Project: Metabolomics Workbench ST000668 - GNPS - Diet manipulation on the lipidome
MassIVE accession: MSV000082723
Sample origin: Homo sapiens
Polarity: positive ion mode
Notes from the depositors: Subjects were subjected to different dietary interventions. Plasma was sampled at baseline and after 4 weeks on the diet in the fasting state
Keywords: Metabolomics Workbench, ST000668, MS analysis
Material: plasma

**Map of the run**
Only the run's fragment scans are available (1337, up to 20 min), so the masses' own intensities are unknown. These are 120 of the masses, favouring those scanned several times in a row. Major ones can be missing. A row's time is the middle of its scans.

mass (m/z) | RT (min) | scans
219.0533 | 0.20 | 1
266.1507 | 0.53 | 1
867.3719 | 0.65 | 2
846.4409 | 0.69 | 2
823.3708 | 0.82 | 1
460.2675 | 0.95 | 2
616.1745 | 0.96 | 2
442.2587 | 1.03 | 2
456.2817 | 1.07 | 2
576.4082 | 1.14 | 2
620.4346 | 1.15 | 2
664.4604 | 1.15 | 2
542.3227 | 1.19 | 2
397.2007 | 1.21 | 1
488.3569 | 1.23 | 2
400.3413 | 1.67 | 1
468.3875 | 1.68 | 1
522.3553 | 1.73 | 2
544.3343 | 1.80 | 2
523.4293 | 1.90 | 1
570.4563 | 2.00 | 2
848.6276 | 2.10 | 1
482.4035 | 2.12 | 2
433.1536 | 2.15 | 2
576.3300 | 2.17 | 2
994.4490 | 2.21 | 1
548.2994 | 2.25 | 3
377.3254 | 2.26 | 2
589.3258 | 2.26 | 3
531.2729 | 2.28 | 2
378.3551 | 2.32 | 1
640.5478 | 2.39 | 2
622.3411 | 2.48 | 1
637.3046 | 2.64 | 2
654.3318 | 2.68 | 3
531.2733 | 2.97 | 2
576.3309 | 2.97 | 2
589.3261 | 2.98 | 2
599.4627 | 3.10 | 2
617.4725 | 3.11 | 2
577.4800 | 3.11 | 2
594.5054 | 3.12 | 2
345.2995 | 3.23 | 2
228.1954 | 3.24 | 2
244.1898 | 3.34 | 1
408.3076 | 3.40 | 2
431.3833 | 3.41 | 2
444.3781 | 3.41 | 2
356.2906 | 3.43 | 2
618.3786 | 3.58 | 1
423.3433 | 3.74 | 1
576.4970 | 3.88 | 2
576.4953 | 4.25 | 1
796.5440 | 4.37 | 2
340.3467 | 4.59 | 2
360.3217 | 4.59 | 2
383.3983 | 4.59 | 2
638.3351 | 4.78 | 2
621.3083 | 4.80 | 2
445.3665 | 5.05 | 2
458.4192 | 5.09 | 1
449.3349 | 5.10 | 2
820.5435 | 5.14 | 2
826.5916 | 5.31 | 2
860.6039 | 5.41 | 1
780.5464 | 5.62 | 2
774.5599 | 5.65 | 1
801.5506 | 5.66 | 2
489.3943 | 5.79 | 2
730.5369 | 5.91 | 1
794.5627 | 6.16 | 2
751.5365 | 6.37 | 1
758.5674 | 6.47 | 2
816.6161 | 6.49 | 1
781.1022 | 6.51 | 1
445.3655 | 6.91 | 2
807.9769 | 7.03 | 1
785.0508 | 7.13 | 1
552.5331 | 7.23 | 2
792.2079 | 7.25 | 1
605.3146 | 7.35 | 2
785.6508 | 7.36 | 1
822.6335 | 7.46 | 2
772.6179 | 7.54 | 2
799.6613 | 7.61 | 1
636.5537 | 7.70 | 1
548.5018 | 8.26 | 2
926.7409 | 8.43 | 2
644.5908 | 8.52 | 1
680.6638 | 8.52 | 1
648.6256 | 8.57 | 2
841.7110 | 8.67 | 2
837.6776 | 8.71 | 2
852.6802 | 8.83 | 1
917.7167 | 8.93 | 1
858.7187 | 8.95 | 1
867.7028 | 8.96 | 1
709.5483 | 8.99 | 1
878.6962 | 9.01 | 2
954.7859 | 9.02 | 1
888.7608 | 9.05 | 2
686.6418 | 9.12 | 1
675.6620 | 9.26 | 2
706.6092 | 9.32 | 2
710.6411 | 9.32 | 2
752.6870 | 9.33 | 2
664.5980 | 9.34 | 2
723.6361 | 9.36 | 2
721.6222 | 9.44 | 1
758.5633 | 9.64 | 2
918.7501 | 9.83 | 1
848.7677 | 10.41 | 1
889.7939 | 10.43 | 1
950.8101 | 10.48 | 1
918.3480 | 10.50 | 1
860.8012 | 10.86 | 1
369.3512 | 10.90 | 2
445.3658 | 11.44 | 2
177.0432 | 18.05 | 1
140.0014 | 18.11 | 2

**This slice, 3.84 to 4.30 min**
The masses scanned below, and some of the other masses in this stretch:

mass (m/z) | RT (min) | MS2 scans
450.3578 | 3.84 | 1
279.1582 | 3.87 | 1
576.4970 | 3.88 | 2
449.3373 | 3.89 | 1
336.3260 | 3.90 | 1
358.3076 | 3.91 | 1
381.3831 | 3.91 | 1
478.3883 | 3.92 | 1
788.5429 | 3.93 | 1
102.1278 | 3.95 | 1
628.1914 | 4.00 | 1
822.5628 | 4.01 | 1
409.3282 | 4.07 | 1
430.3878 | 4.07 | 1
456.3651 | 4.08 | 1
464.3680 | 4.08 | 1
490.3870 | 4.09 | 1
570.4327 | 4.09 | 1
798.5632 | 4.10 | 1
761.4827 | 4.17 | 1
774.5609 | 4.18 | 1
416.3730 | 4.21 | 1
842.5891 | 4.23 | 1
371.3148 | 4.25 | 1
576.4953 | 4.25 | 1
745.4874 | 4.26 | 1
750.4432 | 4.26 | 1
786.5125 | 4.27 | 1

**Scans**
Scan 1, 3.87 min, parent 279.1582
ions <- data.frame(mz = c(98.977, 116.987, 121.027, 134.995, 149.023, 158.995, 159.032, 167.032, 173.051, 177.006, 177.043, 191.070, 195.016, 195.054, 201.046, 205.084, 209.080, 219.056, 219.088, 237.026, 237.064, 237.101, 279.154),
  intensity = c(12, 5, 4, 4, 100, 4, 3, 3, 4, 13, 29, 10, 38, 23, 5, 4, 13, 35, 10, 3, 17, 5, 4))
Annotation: Likely formula C16H22O4 ([M+H]+, ion C16H23O4+).

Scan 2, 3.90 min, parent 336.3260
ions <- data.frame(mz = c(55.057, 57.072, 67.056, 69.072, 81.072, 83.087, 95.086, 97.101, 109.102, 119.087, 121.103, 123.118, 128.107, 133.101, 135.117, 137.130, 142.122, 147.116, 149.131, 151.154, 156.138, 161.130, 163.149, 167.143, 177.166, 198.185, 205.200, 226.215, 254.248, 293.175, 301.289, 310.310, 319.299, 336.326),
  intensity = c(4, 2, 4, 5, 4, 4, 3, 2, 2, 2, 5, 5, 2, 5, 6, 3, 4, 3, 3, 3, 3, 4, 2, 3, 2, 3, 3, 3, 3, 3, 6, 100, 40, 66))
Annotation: Ion formula C22H42NO+; adduct and structure open. This scan alone may not settle the call.
Assigned peaks:
- 133.101 C10H13+
- 135.117 C10H15+
- 142.122 C8H16NO+
- 301.289 C22H37+
- 310.310 C20H40NO+
- 319.299 C22H39O+
- 336.326 precursor

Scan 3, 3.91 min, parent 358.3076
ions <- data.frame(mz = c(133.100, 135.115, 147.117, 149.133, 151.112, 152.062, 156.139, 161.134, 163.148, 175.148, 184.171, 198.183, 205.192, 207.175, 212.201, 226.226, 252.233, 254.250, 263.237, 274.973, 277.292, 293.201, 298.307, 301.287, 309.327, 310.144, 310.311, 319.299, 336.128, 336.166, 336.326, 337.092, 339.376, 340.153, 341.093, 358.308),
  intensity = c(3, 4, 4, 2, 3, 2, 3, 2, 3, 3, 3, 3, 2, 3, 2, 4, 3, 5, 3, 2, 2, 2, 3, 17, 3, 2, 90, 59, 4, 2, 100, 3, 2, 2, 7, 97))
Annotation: Ion formula probably C22H41NNaO+. This ion alone may not settle the call.
Assigned peaks:
- 310.311 C20H40NO+
- 358.308 precursor

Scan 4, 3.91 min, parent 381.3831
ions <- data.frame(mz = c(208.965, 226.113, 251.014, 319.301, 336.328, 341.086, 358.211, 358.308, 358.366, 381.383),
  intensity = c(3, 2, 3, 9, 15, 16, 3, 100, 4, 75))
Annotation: Ion formula C24H49N2O+; adduct and structure open. This scan alone may not settle the call.

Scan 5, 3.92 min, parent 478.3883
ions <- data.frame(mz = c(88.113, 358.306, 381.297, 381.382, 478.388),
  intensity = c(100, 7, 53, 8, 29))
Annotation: Ion formula probably C29H52NO4+. This scan alone may not settle the call.

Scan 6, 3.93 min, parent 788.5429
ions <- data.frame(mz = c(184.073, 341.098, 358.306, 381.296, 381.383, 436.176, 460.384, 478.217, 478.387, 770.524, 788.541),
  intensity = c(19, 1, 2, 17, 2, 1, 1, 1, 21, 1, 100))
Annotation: Ion formula probably C42H79NO10P+. Likely class: Glycerophospholipids. This scan alone may not settle the call.
Assigned peaks:
- 184.073 C5H15NO4P+
- 478.387 C29H52NO4+
- 788.541 precursor

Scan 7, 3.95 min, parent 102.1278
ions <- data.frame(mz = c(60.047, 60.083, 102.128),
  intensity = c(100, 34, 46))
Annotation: Ion formula probably C6H16N+. Much of the strong signal is not assigned to this ion.

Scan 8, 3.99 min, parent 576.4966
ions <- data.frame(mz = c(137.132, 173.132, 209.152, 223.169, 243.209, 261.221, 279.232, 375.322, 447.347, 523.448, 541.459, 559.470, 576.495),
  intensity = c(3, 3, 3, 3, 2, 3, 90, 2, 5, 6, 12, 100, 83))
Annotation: Ion formula C36H66NO4+; adduct and structure open. Likely class: Fatty Acyls.
Assigned peaks:
- 279.232 C18H31O2+
- 447.347 C28H47O4+
- 523.448 C36H59O2+
- 541.459 C36H61O3+
- 559.470 C36H63O4+
- 576.495 precursor

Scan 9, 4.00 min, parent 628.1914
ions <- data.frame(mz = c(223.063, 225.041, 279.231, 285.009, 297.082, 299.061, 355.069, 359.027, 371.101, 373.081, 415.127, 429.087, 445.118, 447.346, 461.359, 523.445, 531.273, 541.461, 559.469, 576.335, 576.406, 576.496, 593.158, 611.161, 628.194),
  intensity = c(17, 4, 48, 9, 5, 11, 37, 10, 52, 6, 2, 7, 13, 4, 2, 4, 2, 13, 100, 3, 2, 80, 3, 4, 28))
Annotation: Likely siloxane background ion. This scan alone may not settle the call.

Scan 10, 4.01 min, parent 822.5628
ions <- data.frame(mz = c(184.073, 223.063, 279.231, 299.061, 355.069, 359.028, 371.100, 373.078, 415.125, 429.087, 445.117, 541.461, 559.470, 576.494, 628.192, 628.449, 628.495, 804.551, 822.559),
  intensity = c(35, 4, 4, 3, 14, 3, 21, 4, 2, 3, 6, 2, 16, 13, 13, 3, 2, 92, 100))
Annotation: Probably PC 38:6;O, C46H80NO9P, as [M+H]+. This scan alone may not settle the call.
Assigned peaks:
- 184.073 C5H15NO4P+
- 559.470 C36H63O4+
- 804.551 C46H79NO8P+
- 822.559 precursor

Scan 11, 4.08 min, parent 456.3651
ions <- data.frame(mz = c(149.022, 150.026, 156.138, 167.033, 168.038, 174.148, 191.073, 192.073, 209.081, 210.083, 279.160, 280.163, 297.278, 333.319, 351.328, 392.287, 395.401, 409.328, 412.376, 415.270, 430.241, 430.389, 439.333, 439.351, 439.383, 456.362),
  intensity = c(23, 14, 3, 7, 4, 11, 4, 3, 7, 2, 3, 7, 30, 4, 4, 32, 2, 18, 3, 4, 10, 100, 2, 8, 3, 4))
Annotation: Ion formula probably C26H50NO5+. This scan alone may not settle the call. Much of the strong signal is not assigned to this ion.

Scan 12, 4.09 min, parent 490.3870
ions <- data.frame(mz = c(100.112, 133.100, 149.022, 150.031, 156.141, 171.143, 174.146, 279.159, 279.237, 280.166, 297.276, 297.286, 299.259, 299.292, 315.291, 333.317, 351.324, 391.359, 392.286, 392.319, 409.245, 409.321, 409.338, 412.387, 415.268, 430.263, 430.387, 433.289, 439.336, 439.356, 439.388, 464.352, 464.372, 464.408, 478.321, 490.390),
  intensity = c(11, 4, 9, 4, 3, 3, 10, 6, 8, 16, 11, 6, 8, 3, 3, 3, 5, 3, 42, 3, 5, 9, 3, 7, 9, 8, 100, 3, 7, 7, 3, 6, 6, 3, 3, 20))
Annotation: Ion formula probably C30H52NO4+.

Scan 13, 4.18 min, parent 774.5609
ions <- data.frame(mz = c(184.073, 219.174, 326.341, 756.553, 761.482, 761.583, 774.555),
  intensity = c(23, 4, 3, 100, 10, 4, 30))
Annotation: Tentatively the lipid PC 34:2;O (C42H80NO9P, [M+H]+).
Assigned peaks:
- 184.073 C5H15NO4P+
- 219.174 C15H23O+
- 756.553 C42H79NO8P+
- 774.555 precursor

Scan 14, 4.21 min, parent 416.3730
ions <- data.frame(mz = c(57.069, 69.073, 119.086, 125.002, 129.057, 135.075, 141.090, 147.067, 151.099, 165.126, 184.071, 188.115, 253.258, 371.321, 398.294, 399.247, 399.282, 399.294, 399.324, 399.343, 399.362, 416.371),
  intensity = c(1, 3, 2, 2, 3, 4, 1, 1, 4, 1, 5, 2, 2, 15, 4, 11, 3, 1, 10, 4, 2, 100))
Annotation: Small ions: 119.086 C9H11+, 57.069 C4H9+.

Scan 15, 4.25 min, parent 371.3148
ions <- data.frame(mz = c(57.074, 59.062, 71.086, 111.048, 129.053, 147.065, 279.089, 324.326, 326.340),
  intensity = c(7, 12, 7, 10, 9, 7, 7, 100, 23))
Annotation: Ion formula C22H43O4+; adduct and structure open. This scan alone may not settle the call. Much of the strong signal is not assigned to this ion.

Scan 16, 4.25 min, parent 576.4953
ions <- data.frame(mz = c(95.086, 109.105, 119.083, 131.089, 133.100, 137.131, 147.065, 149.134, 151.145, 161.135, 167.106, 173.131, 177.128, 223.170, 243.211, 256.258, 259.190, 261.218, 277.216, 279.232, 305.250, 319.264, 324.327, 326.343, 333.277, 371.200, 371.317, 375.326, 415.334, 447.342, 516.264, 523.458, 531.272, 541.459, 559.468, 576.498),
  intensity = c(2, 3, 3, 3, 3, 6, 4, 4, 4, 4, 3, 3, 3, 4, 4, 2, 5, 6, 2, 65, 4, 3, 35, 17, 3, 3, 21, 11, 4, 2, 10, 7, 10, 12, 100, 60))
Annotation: Ion formula C36H66NO4+; adduct and structure open.
Assigned peaks:
- 147.065 C6H11O4+
- 223.170 C14H23O2+
- 259.190 C14H27O4+
- 279.232 C18H31O2+
- 324.327 C21H42NO+
- 326.343 C21H44NO+
- 371.317 C22H43O4+
- 375.326 C25H43O2+
- 541.459 C36H61O3+
- 576.498 precursor

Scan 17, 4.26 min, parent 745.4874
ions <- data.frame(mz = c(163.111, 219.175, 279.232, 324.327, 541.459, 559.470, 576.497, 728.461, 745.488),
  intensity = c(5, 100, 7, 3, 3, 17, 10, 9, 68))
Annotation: [M+NH4]+ of C44H61N3O6; best candidate, uncertain: CC(C)(C)c1cc(Cn2c(=O)n(Cc3cc(C(C)(C)C)c(O)c(C(C)(C)C)c3)c(=O)n(Cc3cc(C(C)(C)C)c(O)c(C(C)(C)C)c3)c2=O)ccc1O. Likely class: Benzene and substituted derivatives.
Assigned peaks:
- 163.111 C11H15O+
- 219.175 C15H23O+
- 279.232 C18H31O2+
- 728.461 C44H62N3O6+
- 745.488 precursor
Ranked candidates for C44H61N3O6 [M+NH4]+:
- CC(C)(C)c1cc(Cn2c(=O)n(Cc3cc(C(C)(C)C)c(O)c(C(C)(C)C)c3)c(=O)n(Cc3cc(C(C)(C)C)c(O)c(C(C)(C)C)c3)c2=O)ccc1O: 64%
- other: 36%

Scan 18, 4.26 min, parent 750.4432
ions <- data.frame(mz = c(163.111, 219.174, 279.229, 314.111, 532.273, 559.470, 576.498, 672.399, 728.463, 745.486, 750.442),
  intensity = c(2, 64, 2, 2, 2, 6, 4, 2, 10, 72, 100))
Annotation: Comes out with scan 17, and together they fit one molecule, C44H61N3O6, as [M+NH4]+ there and [M+Na]+ here. The ion is then C44H61N3NaO6+.

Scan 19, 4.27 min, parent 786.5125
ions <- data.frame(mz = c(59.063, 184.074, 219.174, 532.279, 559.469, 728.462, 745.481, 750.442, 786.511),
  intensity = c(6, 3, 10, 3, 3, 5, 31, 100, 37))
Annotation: Ion formula probably C46H68N5O6+. This ion alone may not settle the call. Much of the strong signal is not assigned to this ion.

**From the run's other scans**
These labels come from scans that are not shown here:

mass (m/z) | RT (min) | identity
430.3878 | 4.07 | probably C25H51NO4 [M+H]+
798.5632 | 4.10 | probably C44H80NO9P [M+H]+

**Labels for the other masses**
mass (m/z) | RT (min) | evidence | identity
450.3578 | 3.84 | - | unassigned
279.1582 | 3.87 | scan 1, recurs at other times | probably C16H22O4 [M+H]+ (perhaps background, or a peak's tail)
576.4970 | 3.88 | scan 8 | C36H66NO4+
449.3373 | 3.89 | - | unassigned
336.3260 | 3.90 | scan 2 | probably C22H42NO+
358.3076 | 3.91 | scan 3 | tentatively C22H41NNaO+
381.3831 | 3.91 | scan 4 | probably C24H49N2O+
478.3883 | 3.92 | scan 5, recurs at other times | tentatively C29H52NO4+ (perhaps background, or a peak's tail)
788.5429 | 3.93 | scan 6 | tentatively C42H79NO10P+
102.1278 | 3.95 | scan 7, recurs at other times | tentatively C6H16N+ (the spectrum may be mixed) (perhaps background, or a peak's tail)
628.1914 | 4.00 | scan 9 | probably a siloxane background ion
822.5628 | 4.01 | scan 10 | likely PC 38:6;O, C46H80NO9P [M+H]+
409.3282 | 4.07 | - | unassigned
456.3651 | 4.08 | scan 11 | tentatively C26H50NO5+ (the spectrum may be mixed)
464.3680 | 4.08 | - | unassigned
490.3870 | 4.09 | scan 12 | tentatively C30H52NO4+
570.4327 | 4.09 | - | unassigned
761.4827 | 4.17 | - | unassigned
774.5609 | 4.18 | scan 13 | tentatively PC 34:2;O, C42H80NO9P [M+H]+
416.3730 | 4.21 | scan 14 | unassigned
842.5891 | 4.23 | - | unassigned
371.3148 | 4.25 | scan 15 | probably C22H43O4+ (the spectrum may be mixed)
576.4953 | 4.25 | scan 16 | C36H66NO4+
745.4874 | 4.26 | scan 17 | tentatively CC(C)(C)c1cc(Cn2c(=O)n(Cc3cc(C(C)(C)C)c(O)c(C(C)(C)C)c3)c(=O)n(Cc3cc(C(C)(C)C)c(O)c(C(C)(C)C)c3)c2=O)ccc1O, C44H61N3O6 [M+NH4]+, usually a lab contaminant
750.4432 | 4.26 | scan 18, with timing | probably [M+Na]+ of the molecule that gives 745.4874 (C44H61N3O6), usually a lab contaminant
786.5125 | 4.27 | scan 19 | tentatively C46H68N5O6+ (the spectrum may be mixed)

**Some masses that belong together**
- At 4.26 min, 2 masses probably come from one molecule, tentatively CC(C)(C)c1cc(Cn2c(=O)n(Cc3cc(C(C)(C)C)c(O)c(C(C)(C)C)c3)c(=O)n(Cc3cc(C(C)(C)C)c(O)c(C(C)(C)C)c3)c2=O)ccc1O (C44H61N3O6), usually a lab contaminant: 745.4874 [M+NH4]+ and 750.4432 [M+Na]+.